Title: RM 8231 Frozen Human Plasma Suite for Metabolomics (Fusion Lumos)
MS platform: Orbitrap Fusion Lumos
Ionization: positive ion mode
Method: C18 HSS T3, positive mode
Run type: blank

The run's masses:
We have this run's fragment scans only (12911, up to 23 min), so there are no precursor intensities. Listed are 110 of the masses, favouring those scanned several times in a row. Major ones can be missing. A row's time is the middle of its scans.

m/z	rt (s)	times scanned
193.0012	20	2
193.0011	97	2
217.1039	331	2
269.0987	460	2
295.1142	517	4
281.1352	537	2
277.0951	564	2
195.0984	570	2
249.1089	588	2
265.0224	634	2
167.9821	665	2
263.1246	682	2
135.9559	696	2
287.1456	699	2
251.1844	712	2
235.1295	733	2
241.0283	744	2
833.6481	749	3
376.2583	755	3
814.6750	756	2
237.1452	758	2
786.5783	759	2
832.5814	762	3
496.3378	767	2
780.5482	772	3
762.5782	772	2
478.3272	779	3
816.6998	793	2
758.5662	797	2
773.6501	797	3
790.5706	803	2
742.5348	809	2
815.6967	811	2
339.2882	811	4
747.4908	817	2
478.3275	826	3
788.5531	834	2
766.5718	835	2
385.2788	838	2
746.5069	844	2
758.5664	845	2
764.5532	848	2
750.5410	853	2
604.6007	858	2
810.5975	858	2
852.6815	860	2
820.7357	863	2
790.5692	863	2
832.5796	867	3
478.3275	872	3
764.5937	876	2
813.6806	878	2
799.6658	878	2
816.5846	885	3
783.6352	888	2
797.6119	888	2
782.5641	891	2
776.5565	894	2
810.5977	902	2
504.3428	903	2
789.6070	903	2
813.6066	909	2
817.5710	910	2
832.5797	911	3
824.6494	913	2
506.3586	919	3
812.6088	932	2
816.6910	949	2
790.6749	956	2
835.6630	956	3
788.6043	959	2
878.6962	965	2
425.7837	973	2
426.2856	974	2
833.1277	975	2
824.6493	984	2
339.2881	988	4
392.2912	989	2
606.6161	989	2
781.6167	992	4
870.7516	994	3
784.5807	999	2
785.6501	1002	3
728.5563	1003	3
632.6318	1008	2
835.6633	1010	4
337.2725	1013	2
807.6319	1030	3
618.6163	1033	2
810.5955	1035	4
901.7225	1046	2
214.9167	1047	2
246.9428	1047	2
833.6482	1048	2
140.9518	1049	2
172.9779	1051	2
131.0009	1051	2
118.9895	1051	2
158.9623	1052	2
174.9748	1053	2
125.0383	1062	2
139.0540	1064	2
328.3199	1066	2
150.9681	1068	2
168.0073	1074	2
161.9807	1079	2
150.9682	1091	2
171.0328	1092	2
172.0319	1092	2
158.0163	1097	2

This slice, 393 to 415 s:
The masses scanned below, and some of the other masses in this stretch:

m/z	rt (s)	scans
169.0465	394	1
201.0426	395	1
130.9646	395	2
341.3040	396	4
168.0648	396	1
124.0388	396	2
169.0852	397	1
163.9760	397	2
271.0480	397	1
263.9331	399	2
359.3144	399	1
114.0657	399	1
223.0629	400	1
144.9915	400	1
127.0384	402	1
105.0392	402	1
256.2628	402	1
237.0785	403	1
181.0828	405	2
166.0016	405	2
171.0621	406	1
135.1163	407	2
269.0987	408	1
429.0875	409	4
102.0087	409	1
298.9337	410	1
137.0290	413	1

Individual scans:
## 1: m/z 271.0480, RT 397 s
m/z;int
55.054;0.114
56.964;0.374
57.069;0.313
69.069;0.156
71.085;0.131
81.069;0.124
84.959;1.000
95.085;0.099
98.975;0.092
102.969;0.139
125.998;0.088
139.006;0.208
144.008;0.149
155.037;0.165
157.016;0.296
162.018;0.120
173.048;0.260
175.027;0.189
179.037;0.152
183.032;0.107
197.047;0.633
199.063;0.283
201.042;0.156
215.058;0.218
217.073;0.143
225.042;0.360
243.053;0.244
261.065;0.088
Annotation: Neutral losses: CO to 243.053, CH2O2 to 225.042, C2H2O3 to 197.047, C5H8O4 to 139.006. Low-mass fragments fit 95.085 C7H11+, 81.069 C6H9+, 71.085 C5H11+, 69.069 C5H9+, 57.069 C4H9+, 55.054 C4H7+. No confident formula. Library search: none.

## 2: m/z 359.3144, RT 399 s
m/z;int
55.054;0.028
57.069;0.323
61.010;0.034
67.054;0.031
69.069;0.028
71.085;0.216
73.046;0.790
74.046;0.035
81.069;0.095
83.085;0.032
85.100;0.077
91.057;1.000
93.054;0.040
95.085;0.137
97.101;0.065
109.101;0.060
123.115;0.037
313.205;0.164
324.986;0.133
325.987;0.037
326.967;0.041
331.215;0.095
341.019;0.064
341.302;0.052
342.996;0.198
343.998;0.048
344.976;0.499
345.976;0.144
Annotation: Ion formula C21H43O4+; adduct and structure open. Some main peaks are unassigned, so the spectrum may be mixed.

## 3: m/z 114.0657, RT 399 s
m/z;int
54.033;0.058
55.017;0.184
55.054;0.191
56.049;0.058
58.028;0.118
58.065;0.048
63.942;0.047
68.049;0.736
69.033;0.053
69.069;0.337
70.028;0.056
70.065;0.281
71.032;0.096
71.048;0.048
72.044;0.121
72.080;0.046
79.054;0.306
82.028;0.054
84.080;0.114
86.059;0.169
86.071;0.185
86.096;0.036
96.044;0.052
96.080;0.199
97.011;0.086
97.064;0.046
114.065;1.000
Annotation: Ion C4H8N3O+, likely [M+H]+ of C4H7N3O; structure open.

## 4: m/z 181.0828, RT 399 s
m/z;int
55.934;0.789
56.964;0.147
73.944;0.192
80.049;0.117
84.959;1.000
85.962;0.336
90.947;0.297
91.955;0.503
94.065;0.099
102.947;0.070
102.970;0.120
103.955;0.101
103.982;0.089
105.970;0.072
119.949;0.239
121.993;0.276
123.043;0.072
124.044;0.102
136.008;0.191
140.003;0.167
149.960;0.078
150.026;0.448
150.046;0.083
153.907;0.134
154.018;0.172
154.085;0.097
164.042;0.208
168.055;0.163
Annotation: Best ion formula, uncertain: C8H14NaO3+. This spectrum alone may not be enough to confirm it. Some main peaks are unassigned, so the spectrum may be mixed.

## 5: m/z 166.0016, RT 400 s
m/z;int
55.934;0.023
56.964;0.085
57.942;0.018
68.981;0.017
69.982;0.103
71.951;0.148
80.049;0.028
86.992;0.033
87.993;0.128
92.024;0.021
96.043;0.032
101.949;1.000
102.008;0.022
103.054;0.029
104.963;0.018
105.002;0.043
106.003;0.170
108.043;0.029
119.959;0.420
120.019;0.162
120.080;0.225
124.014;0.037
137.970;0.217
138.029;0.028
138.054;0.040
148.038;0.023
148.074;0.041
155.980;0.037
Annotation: Neutral losses: C2H4 to 137.970, C2H6O to 119.959. No confident formula. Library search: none.

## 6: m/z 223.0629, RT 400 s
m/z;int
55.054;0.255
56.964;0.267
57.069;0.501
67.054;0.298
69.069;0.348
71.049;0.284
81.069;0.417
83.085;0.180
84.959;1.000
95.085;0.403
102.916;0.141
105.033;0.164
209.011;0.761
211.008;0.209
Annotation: Low-mass fragments fit 95.085 C7H11+, 83.085 C6H11+, 81.069 C6H9+, 71.049 C4H7O+, 69.069 C5H9+, 67.054 C5H7+, 57.069 C4H9+, 55.054 C4H7+. No confident formula. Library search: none.

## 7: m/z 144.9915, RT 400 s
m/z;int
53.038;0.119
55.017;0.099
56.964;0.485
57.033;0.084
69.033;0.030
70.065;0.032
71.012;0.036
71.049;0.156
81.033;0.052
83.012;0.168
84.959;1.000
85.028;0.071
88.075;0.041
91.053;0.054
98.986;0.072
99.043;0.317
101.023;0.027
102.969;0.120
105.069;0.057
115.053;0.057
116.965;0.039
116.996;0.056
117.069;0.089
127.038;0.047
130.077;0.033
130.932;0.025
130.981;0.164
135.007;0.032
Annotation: Low-mass fragments fit 83.012 C4H3O2+. No confident formula. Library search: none.

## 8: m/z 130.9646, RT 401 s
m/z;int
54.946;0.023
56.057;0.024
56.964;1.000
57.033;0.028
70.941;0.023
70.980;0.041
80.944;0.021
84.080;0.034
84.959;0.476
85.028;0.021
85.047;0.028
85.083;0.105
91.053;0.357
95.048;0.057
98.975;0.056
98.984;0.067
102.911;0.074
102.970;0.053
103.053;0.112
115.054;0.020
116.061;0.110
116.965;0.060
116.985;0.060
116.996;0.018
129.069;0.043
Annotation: Reads as calcium adduct ion (CaC2H3O4+).

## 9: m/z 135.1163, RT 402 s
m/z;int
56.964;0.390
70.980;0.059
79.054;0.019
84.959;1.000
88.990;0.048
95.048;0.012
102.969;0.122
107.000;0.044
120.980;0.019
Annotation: Best ion formula, uncertain: C10H15+. Another ion of the same compound would help confirm this. Some main peaks are unassigned, so the spectrum may be mixed.

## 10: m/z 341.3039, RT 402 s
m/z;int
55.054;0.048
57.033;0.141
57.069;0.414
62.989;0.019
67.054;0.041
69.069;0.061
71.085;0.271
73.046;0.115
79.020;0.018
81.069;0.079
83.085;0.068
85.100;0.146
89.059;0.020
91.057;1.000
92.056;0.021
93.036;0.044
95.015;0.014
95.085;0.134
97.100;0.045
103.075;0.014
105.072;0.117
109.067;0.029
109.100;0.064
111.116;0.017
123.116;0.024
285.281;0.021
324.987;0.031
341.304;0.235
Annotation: Ion formula C21H41O3+; adduct and structure open.

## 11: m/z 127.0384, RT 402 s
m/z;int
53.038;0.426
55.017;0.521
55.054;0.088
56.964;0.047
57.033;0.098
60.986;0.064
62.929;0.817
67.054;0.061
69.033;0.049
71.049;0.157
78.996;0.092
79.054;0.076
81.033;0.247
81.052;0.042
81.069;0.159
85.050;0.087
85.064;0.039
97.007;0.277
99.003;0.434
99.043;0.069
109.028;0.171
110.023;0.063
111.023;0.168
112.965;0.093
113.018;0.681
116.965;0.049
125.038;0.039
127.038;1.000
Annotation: Best ion formula, uncertain: C6H7O3+.

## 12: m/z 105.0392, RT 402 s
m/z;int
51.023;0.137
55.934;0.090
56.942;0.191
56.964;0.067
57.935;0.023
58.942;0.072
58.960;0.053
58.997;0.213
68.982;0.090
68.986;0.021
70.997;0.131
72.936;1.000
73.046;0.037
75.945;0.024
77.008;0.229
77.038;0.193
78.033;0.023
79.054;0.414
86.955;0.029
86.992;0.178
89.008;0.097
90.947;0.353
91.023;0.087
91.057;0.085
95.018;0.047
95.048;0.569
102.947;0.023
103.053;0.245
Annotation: Neutral losses: C2H4 to 77.008, C2H6O to 58.997. No confident formula. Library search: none.

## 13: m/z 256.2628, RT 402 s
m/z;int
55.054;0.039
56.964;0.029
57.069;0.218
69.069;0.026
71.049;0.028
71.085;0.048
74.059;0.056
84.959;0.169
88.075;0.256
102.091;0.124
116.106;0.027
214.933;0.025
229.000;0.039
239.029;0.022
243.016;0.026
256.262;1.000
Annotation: [M+H]+ of C16H33NO; probably Palmitamide, CCCCCCCCCCCCCCCC(N)=O or a near isomer.
Peak assignments:
  256.262 C16H34NO+ precursor
  116.106 C6H14NO+
  102.091 C5H12NO+
  88.075 C4H10NO+
  74.059 C3H8NO+
  71.085 C5H11+
  71.049 C4H7O+
  69.069 C5H9+
  57.069 C4H9+
  55.054 C4H7+
Possible structures for C16H33NO [M+H]+ (probability):
  Palmitamide, CCCCCCCCCCCCCCCC(N)=O (44%)
  none of these (56%)

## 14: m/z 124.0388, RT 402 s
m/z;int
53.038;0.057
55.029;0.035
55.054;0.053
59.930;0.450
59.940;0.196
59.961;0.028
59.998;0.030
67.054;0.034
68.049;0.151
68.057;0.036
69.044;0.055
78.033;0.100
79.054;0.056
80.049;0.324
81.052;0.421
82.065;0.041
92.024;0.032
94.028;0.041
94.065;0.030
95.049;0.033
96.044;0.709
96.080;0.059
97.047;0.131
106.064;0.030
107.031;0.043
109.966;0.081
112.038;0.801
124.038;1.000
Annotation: Ion C6H6NO2+, likely [M+H]+ of C6H5NO2; structure open.
Peak assignments:
  124.038 C6H6NO2+ precursor
  96.044 C5H6NO+ (loss of CO)
  94.028 C5H4NO+ (loss of CH2O)
  80.049 C5H6N+ (loss of CO2)
  78.033 C5H4N+ (loss of CH2O2)
  68.049 C4H6N+ (loss of C2O2)
  53.038 C4H5+ (loss of C2HNO2)
Possible structures for C6H5NO2 [M+H]+ (probability):
  nicotinic acid, O=C(O)c1cccnc1 (22%)
  5-hydroxypyridine-2-carbaldehyde, O=Cc1ccc(O)cn1 (11%)
  none of these (67%)

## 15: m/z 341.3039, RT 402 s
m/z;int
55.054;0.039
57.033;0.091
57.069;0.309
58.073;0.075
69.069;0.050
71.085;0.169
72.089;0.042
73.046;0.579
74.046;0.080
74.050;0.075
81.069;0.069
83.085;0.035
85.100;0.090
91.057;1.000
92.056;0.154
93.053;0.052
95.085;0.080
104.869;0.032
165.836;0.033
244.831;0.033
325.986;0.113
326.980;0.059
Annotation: Ion formula C21H41O3+; adduct and structure open. A better scan would help confirm this. Some main peaks are unassigned, so the spectrum may be mixed.

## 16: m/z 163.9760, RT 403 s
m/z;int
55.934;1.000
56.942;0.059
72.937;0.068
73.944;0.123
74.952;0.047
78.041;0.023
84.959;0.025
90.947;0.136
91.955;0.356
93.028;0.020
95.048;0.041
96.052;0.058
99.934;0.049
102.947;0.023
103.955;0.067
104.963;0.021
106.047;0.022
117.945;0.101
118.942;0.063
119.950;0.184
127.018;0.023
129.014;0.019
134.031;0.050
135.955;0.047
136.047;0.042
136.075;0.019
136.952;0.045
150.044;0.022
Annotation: Likely inorganic or metal-containing ion.

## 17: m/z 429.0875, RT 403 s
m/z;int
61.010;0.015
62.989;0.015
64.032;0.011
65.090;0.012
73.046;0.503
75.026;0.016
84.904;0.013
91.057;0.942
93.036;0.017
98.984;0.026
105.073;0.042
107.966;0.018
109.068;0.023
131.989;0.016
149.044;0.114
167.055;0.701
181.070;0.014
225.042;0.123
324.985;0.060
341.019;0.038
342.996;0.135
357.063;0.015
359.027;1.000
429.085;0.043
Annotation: Likely siloxane background ion.

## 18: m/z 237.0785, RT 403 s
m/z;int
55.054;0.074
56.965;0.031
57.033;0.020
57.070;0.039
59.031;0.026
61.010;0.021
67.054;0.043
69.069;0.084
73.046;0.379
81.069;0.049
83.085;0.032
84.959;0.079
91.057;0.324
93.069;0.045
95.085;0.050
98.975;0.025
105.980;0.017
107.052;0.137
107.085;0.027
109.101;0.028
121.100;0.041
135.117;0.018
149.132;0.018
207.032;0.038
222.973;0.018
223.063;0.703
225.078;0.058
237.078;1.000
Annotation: Likely siloxane background ion.

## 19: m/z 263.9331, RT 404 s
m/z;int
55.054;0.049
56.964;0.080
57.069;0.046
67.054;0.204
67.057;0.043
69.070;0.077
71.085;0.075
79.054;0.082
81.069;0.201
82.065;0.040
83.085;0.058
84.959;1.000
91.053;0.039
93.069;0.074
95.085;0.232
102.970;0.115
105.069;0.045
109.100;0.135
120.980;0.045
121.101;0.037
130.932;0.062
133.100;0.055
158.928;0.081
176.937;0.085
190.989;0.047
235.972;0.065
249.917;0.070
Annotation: No confident formula. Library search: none.

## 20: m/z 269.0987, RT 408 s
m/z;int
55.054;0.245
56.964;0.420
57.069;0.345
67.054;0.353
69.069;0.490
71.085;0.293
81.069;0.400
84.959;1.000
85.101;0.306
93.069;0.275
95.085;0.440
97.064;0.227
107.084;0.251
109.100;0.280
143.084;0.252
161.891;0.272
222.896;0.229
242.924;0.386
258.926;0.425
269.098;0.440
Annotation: Low-mass fragments fit 143.084 C11H11+, 109.100 C8H13+, 97.064 C6H9O+, 95.085 C7H11+, 93.069 C7H9+, 85.101 C6H13+, 81.069 C6H9+, 71.085 C5H11+, 69.069 C5H9+, 67.054 C5H7+, 57.069 C4H9+, 55.054 C4H7+. No confident formula. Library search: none.

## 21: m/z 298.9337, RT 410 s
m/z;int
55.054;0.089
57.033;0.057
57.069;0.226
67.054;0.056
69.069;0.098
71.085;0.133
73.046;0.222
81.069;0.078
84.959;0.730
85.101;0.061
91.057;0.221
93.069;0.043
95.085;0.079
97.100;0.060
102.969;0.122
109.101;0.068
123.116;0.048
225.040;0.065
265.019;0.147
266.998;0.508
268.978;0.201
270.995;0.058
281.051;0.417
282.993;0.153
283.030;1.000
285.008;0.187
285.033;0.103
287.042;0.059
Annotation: Low-mass fragments fit 97.100 C7H13+, 95.085 C7H11+, 85.101 C6H13+, 81.069 C6H9+, 71.085 C5H11+, 69.069 C5H9+, 67.054 C5H7+, 57.069 C4H9+, 57.033 C3H5O+, 55.054 C4H7+. No confident formula. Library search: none.

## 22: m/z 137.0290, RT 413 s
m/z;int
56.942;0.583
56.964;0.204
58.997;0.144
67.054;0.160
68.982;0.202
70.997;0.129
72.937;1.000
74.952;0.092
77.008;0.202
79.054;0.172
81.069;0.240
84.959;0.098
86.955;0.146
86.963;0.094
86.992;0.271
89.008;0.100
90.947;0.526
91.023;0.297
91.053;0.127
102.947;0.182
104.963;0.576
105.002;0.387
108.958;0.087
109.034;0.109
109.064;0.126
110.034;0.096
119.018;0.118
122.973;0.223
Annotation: Neutral losses: H2O to 119.018, CH4O to 105.002, CH2O2 to 91.023, C2H4O2 to 77.008. Low-mass fragments fit 91.053 C7H7+. No confident formula. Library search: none.

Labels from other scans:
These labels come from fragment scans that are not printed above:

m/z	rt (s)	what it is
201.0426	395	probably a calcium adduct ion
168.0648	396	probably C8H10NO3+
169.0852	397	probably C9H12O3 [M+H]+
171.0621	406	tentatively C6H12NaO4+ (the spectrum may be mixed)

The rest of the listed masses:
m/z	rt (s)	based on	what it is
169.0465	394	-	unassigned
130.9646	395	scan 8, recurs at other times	probably a calcium adduct ion (perhaps background, or a peak's tail)
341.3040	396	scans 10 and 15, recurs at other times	probably C21H41O3+ (perhaps background, or a peak's tail)
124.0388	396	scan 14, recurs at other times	probably C6H5NO2 [M+H]+ (perhaps background, or a peak's tail)
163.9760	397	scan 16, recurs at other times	probably an inorganic or metal-containing ion (perhaps background, or a peak's tail)
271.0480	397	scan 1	unassigned
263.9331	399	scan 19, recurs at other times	unassigned (perhaps background, or a peak's tail)
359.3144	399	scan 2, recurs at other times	probably C21H43O4+ (the spectrum may be mixed) (perhaps background, or a peak's tail)
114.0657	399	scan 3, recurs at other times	probably C4H7N3O [M+H]+ (perhaps background, or a peak's tail)
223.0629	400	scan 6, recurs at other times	unassigned (perhaps background, or a peak's tail)
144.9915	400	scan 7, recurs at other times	unassigned (perhaps background, or a peak's tail)
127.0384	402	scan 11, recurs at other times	tentatively C6H7O3+ (perhaps background, or a peak's tail)
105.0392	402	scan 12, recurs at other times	unassigned (perhaps background, or a peak's tail)
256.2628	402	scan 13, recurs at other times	likely Palmitamide or an isomer, C16H33NO [M+H]+, usually a lab contaminant (perhaps background, or a peak's tail)
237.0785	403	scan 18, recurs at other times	probably a siloxane background ion (perhaps background, or a peak's tail)
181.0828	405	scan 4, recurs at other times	tentatively C8H14NaO3+ (the spectrum may be mixed) (perhaps background, or a peak's tail)
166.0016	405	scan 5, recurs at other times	unassigned (perhaps background, or a peak's tail)
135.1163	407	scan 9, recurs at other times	tentatively C10H15+ (the spectrum may be mixed) (perhaps background, or a peak's tail)
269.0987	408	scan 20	unassigned
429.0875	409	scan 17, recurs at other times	probably a siloxane background ion (perhaps background, or a peak's tail)
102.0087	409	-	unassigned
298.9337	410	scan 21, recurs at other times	unassigned (perhaps background, or a peak's tail)
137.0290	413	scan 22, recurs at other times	unassigned (perhaps background, or a peak's tail)